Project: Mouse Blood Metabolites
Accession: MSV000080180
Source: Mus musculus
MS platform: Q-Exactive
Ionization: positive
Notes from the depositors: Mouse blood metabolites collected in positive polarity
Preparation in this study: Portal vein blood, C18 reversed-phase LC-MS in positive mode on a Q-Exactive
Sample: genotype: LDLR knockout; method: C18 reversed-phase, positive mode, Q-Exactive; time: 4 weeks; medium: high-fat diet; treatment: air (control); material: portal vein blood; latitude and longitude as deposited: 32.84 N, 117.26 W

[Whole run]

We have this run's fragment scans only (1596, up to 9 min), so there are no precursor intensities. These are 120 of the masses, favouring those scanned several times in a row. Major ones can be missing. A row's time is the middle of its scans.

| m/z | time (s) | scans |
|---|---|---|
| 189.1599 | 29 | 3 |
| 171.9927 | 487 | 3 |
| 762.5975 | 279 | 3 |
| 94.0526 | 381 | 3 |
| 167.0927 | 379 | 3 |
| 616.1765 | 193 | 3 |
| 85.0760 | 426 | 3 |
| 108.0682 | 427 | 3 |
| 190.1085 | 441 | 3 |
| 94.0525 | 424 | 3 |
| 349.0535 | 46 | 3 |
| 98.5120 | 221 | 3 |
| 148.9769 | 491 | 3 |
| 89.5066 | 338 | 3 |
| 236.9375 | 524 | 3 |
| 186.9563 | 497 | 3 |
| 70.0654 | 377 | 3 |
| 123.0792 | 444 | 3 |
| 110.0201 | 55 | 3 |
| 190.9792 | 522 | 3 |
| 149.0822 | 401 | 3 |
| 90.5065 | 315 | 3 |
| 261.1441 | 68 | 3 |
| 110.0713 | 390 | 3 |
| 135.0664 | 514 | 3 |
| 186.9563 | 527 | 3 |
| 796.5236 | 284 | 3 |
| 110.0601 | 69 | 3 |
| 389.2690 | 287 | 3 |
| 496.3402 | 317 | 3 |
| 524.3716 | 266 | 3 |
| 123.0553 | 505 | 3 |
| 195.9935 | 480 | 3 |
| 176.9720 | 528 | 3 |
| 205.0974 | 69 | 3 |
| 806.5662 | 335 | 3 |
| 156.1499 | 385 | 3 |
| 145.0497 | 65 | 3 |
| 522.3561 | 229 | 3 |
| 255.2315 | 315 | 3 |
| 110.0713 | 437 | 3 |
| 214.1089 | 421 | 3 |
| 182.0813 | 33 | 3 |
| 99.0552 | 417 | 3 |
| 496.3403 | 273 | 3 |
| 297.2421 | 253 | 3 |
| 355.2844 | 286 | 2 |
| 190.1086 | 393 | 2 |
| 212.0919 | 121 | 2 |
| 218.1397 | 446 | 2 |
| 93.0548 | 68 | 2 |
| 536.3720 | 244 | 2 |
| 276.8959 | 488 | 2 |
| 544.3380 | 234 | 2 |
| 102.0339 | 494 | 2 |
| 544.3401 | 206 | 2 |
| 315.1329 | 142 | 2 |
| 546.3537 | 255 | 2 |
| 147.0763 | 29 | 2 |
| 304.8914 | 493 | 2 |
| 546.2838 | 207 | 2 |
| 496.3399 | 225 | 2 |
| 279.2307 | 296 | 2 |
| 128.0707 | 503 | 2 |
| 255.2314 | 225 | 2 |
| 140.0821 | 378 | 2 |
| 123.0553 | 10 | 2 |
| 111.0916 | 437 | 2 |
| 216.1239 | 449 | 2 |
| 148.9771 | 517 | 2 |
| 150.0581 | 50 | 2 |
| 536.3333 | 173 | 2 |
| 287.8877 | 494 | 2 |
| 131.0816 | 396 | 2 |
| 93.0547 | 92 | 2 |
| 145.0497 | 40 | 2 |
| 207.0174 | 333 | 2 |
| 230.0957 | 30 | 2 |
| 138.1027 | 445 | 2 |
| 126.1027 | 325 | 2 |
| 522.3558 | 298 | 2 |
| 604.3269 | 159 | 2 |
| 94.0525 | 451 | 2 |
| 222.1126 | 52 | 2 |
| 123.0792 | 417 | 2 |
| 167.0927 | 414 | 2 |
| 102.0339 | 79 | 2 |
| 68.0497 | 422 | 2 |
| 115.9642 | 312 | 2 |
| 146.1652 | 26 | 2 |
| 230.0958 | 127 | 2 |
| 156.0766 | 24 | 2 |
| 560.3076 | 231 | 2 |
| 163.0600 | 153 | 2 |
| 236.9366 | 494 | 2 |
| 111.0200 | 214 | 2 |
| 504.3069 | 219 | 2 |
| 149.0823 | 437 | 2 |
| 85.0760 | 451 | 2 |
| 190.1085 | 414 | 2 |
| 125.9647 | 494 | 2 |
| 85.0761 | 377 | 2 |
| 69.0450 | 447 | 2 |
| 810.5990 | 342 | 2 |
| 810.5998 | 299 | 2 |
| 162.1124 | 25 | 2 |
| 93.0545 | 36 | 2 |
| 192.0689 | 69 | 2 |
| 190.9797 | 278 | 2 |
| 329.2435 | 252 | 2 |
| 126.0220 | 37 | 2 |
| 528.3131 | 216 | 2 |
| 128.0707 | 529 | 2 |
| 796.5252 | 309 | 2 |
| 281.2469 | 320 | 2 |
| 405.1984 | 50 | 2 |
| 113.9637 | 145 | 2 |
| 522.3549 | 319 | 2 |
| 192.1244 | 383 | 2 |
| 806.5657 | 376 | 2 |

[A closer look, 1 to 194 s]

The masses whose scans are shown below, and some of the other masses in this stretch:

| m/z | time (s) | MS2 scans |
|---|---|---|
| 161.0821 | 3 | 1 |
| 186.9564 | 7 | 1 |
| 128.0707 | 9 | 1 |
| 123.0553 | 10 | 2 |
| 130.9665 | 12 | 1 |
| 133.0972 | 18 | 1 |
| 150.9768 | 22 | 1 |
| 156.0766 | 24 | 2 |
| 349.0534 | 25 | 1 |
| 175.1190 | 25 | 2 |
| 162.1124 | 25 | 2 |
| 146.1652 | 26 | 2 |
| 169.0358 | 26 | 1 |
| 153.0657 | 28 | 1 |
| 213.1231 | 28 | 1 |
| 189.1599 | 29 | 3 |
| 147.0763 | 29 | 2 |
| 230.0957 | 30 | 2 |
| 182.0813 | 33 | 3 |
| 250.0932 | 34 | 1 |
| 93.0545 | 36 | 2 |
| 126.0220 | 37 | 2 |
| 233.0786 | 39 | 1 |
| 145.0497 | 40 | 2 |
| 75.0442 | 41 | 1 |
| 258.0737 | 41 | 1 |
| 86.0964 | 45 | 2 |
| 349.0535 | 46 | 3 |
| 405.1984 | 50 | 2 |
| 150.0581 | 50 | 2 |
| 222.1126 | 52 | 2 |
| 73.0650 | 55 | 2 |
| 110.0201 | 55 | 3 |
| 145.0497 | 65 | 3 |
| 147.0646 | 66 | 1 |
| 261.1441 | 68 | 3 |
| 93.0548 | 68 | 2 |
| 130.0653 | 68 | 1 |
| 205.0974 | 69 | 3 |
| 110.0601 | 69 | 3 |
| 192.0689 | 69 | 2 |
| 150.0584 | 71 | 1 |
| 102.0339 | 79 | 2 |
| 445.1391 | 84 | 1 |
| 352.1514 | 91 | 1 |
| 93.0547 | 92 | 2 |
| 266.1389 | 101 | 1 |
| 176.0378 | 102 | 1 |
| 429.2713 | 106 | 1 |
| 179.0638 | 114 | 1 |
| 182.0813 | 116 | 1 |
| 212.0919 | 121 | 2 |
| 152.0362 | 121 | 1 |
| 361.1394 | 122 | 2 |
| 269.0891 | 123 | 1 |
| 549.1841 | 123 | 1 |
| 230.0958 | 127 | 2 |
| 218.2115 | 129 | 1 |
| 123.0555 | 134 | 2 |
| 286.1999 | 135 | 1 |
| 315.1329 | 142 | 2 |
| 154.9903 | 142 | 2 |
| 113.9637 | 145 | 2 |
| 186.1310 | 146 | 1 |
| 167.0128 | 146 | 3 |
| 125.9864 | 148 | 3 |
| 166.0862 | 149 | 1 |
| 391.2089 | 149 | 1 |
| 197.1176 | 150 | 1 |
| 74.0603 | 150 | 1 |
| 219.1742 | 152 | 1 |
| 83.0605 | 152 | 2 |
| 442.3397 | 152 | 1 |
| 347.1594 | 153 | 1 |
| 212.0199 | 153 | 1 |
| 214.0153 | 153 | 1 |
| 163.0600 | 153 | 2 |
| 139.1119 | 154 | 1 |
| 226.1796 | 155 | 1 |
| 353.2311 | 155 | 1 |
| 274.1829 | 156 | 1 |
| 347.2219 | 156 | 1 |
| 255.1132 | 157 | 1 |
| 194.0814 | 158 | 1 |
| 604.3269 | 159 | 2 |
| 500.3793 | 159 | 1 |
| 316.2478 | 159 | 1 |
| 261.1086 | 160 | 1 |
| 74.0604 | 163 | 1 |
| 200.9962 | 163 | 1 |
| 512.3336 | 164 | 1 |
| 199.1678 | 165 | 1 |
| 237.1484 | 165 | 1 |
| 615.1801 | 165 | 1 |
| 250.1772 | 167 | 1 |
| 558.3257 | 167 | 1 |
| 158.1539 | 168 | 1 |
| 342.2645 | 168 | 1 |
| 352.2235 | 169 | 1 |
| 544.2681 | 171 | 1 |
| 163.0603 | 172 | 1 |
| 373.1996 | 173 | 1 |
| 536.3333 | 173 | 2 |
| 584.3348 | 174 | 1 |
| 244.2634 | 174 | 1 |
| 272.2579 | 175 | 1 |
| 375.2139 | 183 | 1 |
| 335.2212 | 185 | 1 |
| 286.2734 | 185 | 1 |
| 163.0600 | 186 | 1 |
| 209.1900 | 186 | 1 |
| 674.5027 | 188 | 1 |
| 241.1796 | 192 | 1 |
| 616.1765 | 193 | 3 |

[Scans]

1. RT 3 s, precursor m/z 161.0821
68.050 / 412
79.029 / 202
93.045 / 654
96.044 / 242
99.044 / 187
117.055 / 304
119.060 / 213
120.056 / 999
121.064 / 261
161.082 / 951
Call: Composition C8H9N4+; not identified further. Confidence 0.99.
Peak assignments:
- 68.050 C4H6N+
- 79.029 C4H3N2+
- 93.045 C5H5N2+
- 119.060 C7H7N2+
- 120.056 C6H6N3+
- 121.064 C6H7N3+•
- 161.082 precursor

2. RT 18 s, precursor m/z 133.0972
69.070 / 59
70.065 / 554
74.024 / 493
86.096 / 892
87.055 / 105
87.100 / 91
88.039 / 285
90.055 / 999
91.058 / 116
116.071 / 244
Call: Composition C5H13N2O2+; not identified further. Confidence 1.00.
Peak assignments:
- 70.065 C4H8N+
- 74.024 C2H4NO2+
- 87.055 C3H7N2O+
- 88.039 C3H6NO2+
- 90.055 C3H8NO2+
- 116.071 C5H10NO2+

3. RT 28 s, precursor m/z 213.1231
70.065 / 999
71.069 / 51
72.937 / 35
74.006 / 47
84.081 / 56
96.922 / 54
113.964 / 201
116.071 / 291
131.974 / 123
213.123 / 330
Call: Best ion formula, uncertain: C10H17N2O3+. The call may need more than this one scan. Confidence 0.65.
Peak assignments:
- 70.065 C4H8N+
- 84.081 C5H10N+
- 116.071 C5H10NO2+
- 213.123 precursor
Structure candidates for C10H16N2O3 [M+H]+, most likely first:
- Pro-Pro, O=C(O)C1CCCN1C(=O)C1CCCN1 20%
- not listed 80%

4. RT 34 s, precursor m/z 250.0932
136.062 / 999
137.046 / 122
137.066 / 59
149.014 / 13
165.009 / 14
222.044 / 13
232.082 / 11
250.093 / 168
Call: Composition C10H12N5O3+; not identified further. Confidence 1.00.
Peak assignments:
- 136.062 C5H6N5+
- 137.046 C5H5N4O+
- 250.093 precursor

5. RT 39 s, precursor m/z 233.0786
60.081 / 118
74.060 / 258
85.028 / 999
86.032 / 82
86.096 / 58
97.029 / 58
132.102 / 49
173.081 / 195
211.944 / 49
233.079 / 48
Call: Fragments with one fitting formula: 86.096 C5H12N+, 85.028 C4H5O2+, 74.060 C3H8NO+, 60.081 C3H10N+. Commonly read as 85.028 (the acylcarnitine marker), though other structures fit.

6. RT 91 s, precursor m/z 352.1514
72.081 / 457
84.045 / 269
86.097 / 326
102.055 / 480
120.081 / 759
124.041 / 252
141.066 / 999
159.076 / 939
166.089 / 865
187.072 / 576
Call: Tentatively Gly-Glu-Phe, NCC(=O)NC(CCC(=O)O)C(=O)NC(Cc1ccccc1)C(=O)O or a related isomer (C16H21N3O6, [M+H]+). Confidence 0.66.
Peak assignments:
- 72.081 C4H10N+
- 84.045 C4H6NO+
- 86.097 C5H12N+
- 102.055 C4H8NO2+
- 120.081 C8H10N+
- 141.066 C6H9N2O2+
- 159.076 C6H11N2O3+
- 187.072 C7H11N2O4+

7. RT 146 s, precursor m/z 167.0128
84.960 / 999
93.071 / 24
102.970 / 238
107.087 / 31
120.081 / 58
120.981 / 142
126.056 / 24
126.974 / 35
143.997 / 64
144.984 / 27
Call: Likely inorganic or metal-containing ion. Confidence 0.80.

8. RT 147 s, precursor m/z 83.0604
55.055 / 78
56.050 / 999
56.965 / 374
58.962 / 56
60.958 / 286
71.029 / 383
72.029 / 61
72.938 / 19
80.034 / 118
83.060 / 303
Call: Composition C4H7N2+; not identified further. A better scan would help confirm this.

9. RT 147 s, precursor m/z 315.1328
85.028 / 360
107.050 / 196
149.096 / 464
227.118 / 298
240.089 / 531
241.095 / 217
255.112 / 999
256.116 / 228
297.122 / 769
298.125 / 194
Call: Likely formula C17H18N2O4 ([M+H]+, ion C17H19N2O4+). Confidence 0.84.
Peak assignments:
- 85.028 C4H5O2+
- 107.050 C7H7O+
- 149.096 C10H13O+
- 227.118 C14H15N2O+
- 240.089 C14H12N2O2+•
- 255.112 C15H15N2O2+
- 297.122 C17H17N2O3+

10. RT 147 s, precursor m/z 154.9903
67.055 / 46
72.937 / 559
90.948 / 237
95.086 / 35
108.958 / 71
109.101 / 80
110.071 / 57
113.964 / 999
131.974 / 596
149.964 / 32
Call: Likely inorganic or metal-containing ion. Confidence 0.80.

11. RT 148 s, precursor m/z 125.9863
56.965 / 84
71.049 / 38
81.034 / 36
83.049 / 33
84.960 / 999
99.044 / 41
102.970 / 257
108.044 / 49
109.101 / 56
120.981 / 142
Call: Reads as calcium adduct ion (CaC3H4NO2+). Confidence 0.65.

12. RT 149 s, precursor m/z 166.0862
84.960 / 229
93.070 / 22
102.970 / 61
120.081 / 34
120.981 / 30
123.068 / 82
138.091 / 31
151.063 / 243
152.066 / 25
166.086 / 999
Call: Likely formula C9H11NO2 ([M+H]+, ion C9H12NO2+). Confidence 0.77.
Peak assignments:
- 93.070 C7H9+
- 120.081 C8H10N+
- 123.068 C7H9NO+•
- 138.091 C8H12NO+
- 151.063 C8H9NO2+•
- 166.086 precursor

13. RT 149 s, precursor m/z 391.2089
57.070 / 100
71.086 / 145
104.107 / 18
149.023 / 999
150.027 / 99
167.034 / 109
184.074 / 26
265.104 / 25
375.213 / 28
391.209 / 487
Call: Likely formula C20H32O6 ([M+Na]+, ion C20H32NaO6+). Another ion of the same compound would help confirm this. Confidence 0.79.
Peak assignments:
- 57.070 C4H9+
- 71.086 C5H11+
- 149.023 C8H5O3+
- 167.034 C8H7O4+
- 391.209 precursor

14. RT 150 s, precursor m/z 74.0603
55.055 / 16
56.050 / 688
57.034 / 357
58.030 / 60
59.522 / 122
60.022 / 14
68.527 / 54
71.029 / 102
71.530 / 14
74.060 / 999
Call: Likely formula C3H7NO ([M+H]+, ion C3H8NO+). Confidence 0.98.
Peak assignments:
- 56.050 C3H6N+
- 57.034 C3H5O+
- 58.030 C2H4NO+
- 74.060 precursor
Structure candidates for C3H7NO [M+H]+, most likely first:
- Aminoacetone, CC(=O)CN 39%
- Propanamide, CCC(N)=O 4%
- 3-Aminopropanal, NCCC=O 3%
- not listed 54%

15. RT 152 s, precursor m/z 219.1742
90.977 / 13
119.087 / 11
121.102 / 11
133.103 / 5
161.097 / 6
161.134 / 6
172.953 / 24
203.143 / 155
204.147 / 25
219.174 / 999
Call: Composition C15H23O+; not identified further. A better scan would help confirm this. Confidence 0.98.
Peak assignments:
- 119.087 C9H11+
- 203.143 C14H19O+
- 219.174 precursor
Structure candidates for C15H22O [M+H]+, most likely first:
- 3,5-Di-tert-butylbenzaldehyde, CC(C)(C)c1cc(C=O)cc(C(C)(C)C)c1 17%
- not listed 83%

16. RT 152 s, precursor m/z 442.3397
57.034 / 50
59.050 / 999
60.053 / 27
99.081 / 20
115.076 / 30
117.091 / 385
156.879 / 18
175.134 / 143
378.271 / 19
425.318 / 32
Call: [M+NH4]+ of C21H44O8, probably PPG (7), CC(O)COC(C)COC(C)COC(C)COC(C)COC(C)COC(C)CO. Confidence 0.85. Likely class: Organooxygen compounds.
Peak assignments:
- 57.034 C3H5O+
- 59.050 C3H7O+
- 117.091 C6H13O2+
- 175.134 C9H19O3+
Structure candidates for C21H44O8 [M+NH4]+, most likely first:
- PPG (7), CC(O)COC(C)COC(C)COC(C)COC(C)COC(C)COC(C)CO 85%
- CC(O)COCC(C)OCC(C)OCC(C)OCC(C)OCC(C)OCC(C)O 3%
- not listed 12%

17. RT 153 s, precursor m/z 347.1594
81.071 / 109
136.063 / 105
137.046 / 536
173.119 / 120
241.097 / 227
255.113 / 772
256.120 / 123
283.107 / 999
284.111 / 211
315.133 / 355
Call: Best ion formula, uncertain: C18H23N2O5+. Confidence 0.67.
Peak assignments:
- 81.071 C6H9+
- 136.063 C7H8N2O+•
- 137.046 C7H7NO2+•
- 173.119 C12H15N+•
- 241.097 C14H13N2O2+
- 255.113 C15H15N2O2+
- 256.120 C12H18NO5+
- 283.107 C16H15N2O3+
- 315.133 C17H19N2O4+

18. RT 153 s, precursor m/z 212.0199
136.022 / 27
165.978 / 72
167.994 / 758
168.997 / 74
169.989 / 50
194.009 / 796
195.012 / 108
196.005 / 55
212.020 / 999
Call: [M+H]+ of C9H9NOS2, probably 2-(1,3-benzothiazol-2-ylsulfanyl)ethanol, OCCSc1nc2ccccc2s1. Confidence 0.79. Likely class: Benzothiazoles.
Peak assignments:
- 165.978 C7H4NS2+
- 167.994 C7H6NS2+
- 194.009 C9H8NS2+
- 212.020 precursor
Structure candidates for C9H9NOS2 [M+H]+, most likely first:
- 2-(1,3-benzothiazol-2-ylsulfanyl)ethanol, OCCSc1nc2ccccc2s1 79%
- not listed 21%

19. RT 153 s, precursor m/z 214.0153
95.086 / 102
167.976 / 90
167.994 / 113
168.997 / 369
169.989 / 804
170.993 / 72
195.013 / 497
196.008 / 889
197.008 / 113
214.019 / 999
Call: No confident match or formula.

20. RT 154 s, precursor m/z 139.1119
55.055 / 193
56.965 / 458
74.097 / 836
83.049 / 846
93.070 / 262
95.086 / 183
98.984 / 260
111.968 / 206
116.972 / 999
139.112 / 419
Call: Composition C9H15O+; not identified further. Much of the strong signal is not assigned to this ion.

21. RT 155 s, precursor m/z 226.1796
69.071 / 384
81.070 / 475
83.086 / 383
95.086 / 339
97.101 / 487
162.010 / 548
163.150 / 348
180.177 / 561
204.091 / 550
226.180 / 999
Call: Composition C13H24NO2+; not identified further. Confidence 1.00.
Peak assignments:
- 69.071 C5H9+
- 81.070 C6H9+
- 83.086 C6H11+
- 95.086 C7H11+
- 97.101 C7H13+
- 226.180 precursor

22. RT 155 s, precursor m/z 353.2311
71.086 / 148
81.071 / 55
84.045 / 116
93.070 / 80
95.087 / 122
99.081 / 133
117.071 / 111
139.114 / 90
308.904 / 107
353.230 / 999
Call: Best ion formula, uncertain: C20H33O5+.

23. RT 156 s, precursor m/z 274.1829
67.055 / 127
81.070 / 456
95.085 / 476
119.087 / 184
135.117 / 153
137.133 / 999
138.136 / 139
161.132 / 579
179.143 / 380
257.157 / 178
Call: Best ion formula, uncertain: C14H28NO2S+. Confidence 0.71.
Peak assignments:
- 67.055 C5H7+
- 81.070 C6H9+
- 95.085 C7H11+
- 135.117 C10H15+
- 137.133 C10H17+
- 161.132 C12H17+
- 179.143 C12H19O+
- 257.157 C14H25O2S+

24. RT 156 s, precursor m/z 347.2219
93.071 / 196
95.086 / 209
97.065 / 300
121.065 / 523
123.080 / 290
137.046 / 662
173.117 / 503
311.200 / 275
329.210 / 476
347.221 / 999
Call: [M+H]+ of C21H30O4; best candidate, uncertain: Corticosterone, CC12CCC(=O)C=C1CCC1C2C(O)CC2(C)C(C(=O)CO)CCC12. Confidence 0.64.
Peak assignments:
- 93.071 C7H9+
- 95.086 C7H11+
- 97.065 C6H9O+
- 121.065 C8H9O+
- 123.080 C8H11O+
- 173.117 C9H17O3+
- 311.200 C21H27O2+
- 329.210 C21H29O3+
- 347.221 precursor
Structure candidates for C21H30O4 [M+H]+, most likely first:
- Corticosterone, CC12CCC(=O)C=C1CCC1C2C(O)CC2(C)C(C(=O)CO)CCC12 64%
- 6beta-hydroxy-11-deoxycorticosterone, CC12CCC(=O)C=C1C(O)CC1C2CCC2(C)C(C(=O)CO)CCC12 7%
- CC(=O)C1CCC2(O)C3C(O)CC4=CC(=O)CCC4(C)C3CCC12C 6%
- CC(=O)C1CCC2(O)C3CCC4=CC(=O)CCC4(C)C3C(O)CC12C 5%
- 21-Deoxycortisol, CC(=O)C1(O)CCC2C3CCC4=CC(=O)CCC4(C)C3C(O)CC21C 4%
- not listed 14%

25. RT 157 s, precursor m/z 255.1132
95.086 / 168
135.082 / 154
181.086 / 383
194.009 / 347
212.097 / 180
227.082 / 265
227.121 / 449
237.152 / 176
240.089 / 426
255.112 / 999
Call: Likely formula C15H14N2O2 ([M+H]+, ion C15H15N2O2+).

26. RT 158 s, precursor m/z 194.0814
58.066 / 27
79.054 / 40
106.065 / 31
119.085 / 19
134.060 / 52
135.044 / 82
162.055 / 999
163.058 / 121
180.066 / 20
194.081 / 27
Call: Likely formula C10H11NO3 ([M+H]+, ion C10H12NO3+). Confidence 0.85.
Peak assignments:
- 134.060 C8H8NO+
- 135.044 C8H7O2+
- 162.055 C9H8NO2+
- 194.081 precursor

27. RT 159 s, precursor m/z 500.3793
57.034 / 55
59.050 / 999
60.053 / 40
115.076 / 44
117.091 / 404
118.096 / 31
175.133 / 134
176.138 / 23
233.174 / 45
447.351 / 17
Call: [M+NH4]+ of C24H50O9, probably PPG (8), CC(O)COC(C)COC(C)COC(C)COC(C)COC(C)COC(C)COC(C)CO. Confidence 0.72. Likely class: Organooxygen compounds.
Peak assignments:
- 57.034 C3H5O+
- 59.050 C3H7O+
- 115.076 C6H11O2+
- 117.091 C6H13O2+
- 175.133 C9H19O3+
- 233.174 C12H25O4+
Structure candidates for C24H50O9 [M+NH4]+, most likely first:
- PPG (8), CC(O)COC(C)COC(C)COC(C)COC(C)COC(C)COC(C)COC(C)CO 72%
- CC(O)COC(C)COC(C)COC(C)COCC(C)OCC(C)OCC(C)OCC(C)O 6%
- not listed 22%

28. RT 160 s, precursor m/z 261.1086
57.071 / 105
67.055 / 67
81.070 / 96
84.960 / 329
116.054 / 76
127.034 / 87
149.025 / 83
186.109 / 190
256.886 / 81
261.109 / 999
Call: Best ion formula, uncertain: C13H18NaO4+. Another ion of the same compound would help confirm this.

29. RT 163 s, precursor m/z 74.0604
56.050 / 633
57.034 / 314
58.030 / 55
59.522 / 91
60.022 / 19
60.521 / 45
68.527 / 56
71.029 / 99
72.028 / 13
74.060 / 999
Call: Likely formula C3H7NO ([M+H]+, ion C3H8NO+). Confidence 0.98.
Peak assignments:
- 56.050 C3H6N+
- 57.034 C3H5O+
- 58.030 C2H4NO+
- 74.060 precursor
Structure candidates for C3H7NO [M+H]+, most likely first:
- Aminoacetone, CC(=O)CN 39%
- Propanamide, CCC(N)=O 4%
- 3-Aminopropanal, NCCC=O 3%
- not listed 54%

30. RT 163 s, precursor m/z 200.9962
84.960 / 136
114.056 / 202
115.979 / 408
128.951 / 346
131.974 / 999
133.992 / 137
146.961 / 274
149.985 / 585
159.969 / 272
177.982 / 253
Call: Likely inorganic or metal-containing ion. Confidence 0.80.

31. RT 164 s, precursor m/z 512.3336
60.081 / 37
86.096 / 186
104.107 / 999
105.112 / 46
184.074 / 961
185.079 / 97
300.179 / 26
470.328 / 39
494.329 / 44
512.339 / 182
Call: Fragments with one fitting formula: 104.107 C5H14NO+, 86.096 C5H12N+. Commonly read as 104.107 (choline), though other structures fit.

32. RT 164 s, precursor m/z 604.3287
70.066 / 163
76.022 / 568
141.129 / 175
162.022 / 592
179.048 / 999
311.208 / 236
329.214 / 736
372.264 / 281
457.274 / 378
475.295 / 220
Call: Fragments with one fitting formula: 70.066 C4H8N+. Commonly read as 70.066 (proline immonium), though other structures fit.

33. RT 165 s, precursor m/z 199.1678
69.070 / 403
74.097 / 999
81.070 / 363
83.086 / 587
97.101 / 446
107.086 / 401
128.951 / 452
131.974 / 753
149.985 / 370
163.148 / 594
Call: Best ion formula, uncertain: C12H23O2+. The call may need more than this one scan.

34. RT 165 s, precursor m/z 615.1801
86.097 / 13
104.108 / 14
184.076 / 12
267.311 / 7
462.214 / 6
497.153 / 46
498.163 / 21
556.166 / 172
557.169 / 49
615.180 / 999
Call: Fragments with one fitting formula: 104.108 C5H14NO+, 86.097 C5H12N+.

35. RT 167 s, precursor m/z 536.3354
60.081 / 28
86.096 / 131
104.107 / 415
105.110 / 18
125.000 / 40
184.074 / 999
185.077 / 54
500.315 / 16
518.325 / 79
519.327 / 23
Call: A weak lead: LPC 18:2;O, C26H50NO8P, [M+H]+. Confidence 0.95.
Peak assignments:
- 86.096 C5H12N+
- 104.107 C5H14NO+
- 125.000 C2H6O4P+
- 184.074 C5H15NO4P+
- 518.325 C26H49NO7P+

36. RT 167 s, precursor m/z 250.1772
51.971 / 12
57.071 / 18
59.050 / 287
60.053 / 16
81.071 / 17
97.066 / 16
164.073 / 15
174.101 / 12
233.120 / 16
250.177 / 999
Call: [M+Na]+ of C13H25NO2, probably 1-(heptan-2-ylamino)cyclopentane-1-carboxylic acid, CCCCCC(C)NC1(C(=O)O)CCCC1. Another ion of the same compound would help confirm this. Confidence 0.70.
Peak assignments:
- 57.071 C4H9+ from *CCCC
- 59.050 C3H7O+
- 81.071 C6H9+
- 97.066 C6H9O+
- 250.177 precursor

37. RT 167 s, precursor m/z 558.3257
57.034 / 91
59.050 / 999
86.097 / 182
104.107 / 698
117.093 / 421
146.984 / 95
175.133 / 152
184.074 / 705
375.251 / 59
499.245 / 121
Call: Fragments with one fitting formula: 104.107 C5H14NO+, 86.097 C5H12N+, 59.050 C3H7O+, 57.034 C3H5O+. Commonly read as 104.107 (choline), though other structures fit.

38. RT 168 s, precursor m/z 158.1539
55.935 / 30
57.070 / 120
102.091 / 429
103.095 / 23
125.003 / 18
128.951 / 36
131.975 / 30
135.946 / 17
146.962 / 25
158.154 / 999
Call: Likely formula C9H19NO ([M+H]+, ion C9H20NO+). Confidence 0.87.
Peak assignments:
- 57.070 C4H9+
- 102.091 C5H12NO+
- 158.154 precursor
Structure candidates for C9H19NO [M+H]+, most likely first:
- 3-methyl-N-(2-methylpropyl)butanamide, CC(C)CNC(=O)CC(C)C 6%
- N-(2-methylpropyl)pentanamide, CCCCC(=O)NCC(C)C 6%
- N,N-dibutylformamide, CCCCN(C=O)CCCC 5%
- not listed 83%

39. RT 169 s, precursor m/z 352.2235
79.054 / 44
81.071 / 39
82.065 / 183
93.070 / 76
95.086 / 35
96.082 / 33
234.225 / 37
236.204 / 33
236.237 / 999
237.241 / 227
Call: Composition C16H35NO5P+; not identified further. Much of the strong signal is not assigned to this ion.

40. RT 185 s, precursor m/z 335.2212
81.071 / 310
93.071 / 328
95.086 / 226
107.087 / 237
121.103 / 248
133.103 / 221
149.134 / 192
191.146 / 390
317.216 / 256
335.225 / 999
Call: Fragments with one fitting formula: 107.087 C8H11+, 95.086 C7H11+, 93.071 C7H9+, 81.071 C6H9+.

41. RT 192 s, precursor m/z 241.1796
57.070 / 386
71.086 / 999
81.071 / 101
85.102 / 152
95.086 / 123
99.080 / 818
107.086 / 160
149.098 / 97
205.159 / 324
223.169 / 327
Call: A weak lead: FA 14:2;O, C14H24O3, [M+H]+. Confidence 0.56.
Peak assignments:
- 57.070 C4H9+
- 71.086 C5H11+
- 81.071 C6H9+
- 85.102 C6H13+
- 95.086 C7H11+
- 99.080 C6H11O+
- 107.086 C8H11+
- 205.159 C14H21O+
- 223.169 C14H23O2+

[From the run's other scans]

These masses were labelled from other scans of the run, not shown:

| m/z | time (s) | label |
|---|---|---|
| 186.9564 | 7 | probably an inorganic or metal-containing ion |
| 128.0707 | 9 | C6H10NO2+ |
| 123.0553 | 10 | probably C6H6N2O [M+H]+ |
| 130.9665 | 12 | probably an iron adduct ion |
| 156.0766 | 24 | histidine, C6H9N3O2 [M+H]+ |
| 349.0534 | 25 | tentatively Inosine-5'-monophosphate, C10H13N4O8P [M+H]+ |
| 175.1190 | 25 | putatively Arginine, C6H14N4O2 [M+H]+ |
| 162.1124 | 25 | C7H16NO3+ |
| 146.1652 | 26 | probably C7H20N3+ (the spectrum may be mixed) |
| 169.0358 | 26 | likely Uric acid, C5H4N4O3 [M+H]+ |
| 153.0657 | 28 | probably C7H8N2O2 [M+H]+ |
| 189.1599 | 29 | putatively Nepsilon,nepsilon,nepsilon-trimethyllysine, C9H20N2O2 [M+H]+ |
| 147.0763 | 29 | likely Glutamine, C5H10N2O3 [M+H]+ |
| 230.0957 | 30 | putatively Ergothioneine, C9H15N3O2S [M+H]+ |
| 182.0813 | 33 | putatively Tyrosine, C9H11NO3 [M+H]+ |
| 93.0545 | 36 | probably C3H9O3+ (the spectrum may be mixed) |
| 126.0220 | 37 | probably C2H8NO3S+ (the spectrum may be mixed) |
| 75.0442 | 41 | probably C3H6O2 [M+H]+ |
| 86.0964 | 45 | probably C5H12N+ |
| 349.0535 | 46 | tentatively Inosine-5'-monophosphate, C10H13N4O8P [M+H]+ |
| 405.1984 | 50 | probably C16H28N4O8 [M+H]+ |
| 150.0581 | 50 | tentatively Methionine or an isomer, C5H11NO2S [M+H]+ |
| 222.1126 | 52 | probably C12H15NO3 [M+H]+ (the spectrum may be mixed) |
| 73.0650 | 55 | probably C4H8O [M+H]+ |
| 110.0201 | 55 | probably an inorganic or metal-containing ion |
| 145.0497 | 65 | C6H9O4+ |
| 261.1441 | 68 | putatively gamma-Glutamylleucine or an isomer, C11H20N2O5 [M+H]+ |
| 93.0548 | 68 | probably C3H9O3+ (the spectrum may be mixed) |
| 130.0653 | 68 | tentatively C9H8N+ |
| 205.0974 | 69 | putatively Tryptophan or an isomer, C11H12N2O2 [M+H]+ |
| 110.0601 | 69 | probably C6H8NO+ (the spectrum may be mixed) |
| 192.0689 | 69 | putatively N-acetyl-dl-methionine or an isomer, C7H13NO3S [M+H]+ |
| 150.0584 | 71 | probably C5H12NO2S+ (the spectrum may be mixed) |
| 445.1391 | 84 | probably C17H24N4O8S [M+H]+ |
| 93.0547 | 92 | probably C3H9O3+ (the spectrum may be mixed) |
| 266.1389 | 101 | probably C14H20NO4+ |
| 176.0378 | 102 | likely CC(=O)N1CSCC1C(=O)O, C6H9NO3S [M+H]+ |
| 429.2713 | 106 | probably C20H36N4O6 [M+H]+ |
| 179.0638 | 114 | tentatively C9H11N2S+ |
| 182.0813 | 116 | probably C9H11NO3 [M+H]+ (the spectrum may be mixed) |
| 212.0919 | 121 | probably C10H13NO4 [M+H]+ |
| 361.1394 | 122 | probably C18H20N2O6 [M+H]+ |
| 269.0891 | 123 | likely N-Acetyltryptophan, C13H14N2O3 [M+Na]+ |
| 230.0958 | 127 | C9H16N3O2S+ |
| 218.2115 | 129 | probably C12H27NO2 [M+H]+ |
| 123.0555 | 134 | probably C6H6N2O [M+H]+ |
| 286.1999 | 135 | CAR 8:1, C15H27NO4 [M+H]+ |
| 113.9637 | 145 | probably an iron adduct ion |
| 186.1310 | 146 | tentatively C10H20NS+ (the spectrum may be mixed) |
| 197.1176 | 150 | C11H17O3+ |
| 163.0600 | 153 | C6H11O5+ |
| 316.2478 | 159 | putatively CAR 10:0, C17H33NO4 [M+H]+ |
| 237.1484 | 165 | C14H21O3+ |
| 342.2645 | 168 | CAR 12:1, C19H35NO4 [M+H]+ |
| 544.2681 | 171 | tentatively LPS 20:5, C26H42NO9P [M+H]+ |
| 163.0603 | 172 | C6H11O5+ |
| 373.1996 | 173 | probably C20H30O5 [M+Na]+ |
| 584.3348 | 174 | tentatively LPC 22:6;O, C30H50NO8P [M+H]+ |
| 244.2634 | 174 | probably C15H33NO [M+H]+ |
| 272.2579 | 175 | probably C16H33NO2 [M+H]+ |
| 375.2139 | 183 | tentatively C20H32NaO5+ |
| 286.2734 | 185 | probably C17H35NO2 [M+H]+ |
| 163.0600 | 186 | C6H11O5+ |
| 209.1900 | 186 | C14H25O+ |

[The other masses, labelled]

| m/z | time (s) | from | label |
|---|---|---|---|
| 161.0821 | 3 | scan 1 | C8H9N4+ |
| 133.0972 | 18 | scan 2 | C5H13N2O2+ |
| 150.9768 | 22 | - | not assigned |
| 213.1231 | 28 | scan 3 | tentatively C10H17N2O3+ |
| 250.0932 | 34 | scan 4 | C10H12N5O3+ |
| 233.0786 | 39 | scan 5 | not assigned |
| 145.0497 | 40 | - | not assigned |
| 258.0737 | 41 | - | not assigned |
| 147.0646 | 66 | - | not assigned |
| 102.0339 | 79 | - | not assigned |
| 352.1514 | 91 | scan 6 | tentatively Gly-Glu-Phe or an isomer, C16H21N3O6 [M+H]+ |
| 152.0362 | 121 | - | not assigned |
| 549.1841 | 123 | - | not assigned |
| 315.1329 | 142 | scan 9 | probably C17H18N2O4 [M+H]+ |
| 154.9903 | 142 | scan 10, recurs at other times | probably an inorganic or metal-containing ion (perhaps background, or a peak's tail) |
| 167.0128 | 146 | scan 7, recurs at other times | probably an inorganic or metal-containing ion (perhaps background, or a peak's tail) |
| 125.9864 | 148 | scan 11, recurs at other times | probably a calcium adduct ion (perhaps background, or a peak's tail) |
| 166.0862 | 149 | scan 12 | probably C9H11NO2 [M+H]+ |
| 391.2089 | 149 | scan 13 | probably C20H32O6 [M+Na]+ |
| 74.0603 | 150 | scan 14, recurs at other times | probably C3H7NO [M+H]+ (perhaps background, or a peak's tail) |
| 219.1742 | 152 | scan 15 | probably C15H23O+ |
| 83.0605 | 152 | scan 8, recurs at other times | probably C4H7N2+ (perhaps background, or a peak's tail) |
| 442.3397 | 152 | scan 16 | likely PPG (7), C21H44O8 [M+NH4]+, usually a lab contaminant |
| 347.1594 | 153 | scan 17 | tentatively C18H23N2O5+ |
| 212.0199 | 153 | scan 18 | likely 2-(1,3-benzothiazol-2-ylsulfanyl)ethanol, C9H9NOS2 [M+H]+, usually a lab contaminant |
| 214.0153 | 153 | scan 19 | not assigned |
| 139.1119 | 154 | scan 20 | probably C9H15O+ (the spectrum may be mixed) |
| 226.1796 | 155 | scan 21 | C13H24NO2+ |
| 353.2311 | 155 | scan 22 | tentatively C20H33O5+ |
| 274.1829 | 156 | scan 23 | tentatively C14H28NO2S+ |
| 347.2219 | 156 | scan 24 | tentatively Corticosterone, C21H30O4 [M+H]+ |
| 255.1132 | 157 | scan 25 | probably C15H14N2O2 [M+H]+ |
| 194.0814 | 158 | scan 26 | probably C10H11NO3 [M+H]+ |
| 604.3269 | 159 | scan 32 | not assigned |
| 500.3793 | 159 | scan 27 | likely PPG (8), C24H50O9 [M+NH4]+, usually a lab contaminant |
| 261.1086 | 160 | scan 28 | tentatively C13H18NaO4+ |
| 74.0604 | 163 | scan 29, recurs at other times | probably C3H7NO [M+H]+ (perhaps background, or a peak's tail) |
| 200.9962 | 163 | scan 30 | probably an inorganic or metal-containing ion |
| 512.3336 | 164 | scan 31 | not assigned |
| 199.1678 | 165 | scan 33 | tentatively C12H23O2+ |
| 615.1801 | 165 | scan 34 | not assigned |
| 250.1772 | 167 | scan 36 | likely 1-(heptan-2-ylamino)cyclopentane-1-carboxylic acid, C13H25NO2 [M+Na]+ |
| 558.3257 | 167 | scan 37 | not assigned |
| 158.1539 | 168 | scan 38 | probably C9H19NO [M+H]+ |
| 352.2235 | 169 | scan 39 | probably C16H35NO5P+ (the spectrum may be mixed) |
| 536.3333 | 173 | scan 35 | tentatively LPC 18:2;O, C26H50NO8P [M+H]+ |
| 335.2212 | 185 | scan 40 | not assigned |
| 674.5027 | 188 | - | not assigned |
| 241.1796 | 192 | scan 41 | tentatively FA 14:2;O, C14H24O3 [M+H]+ |
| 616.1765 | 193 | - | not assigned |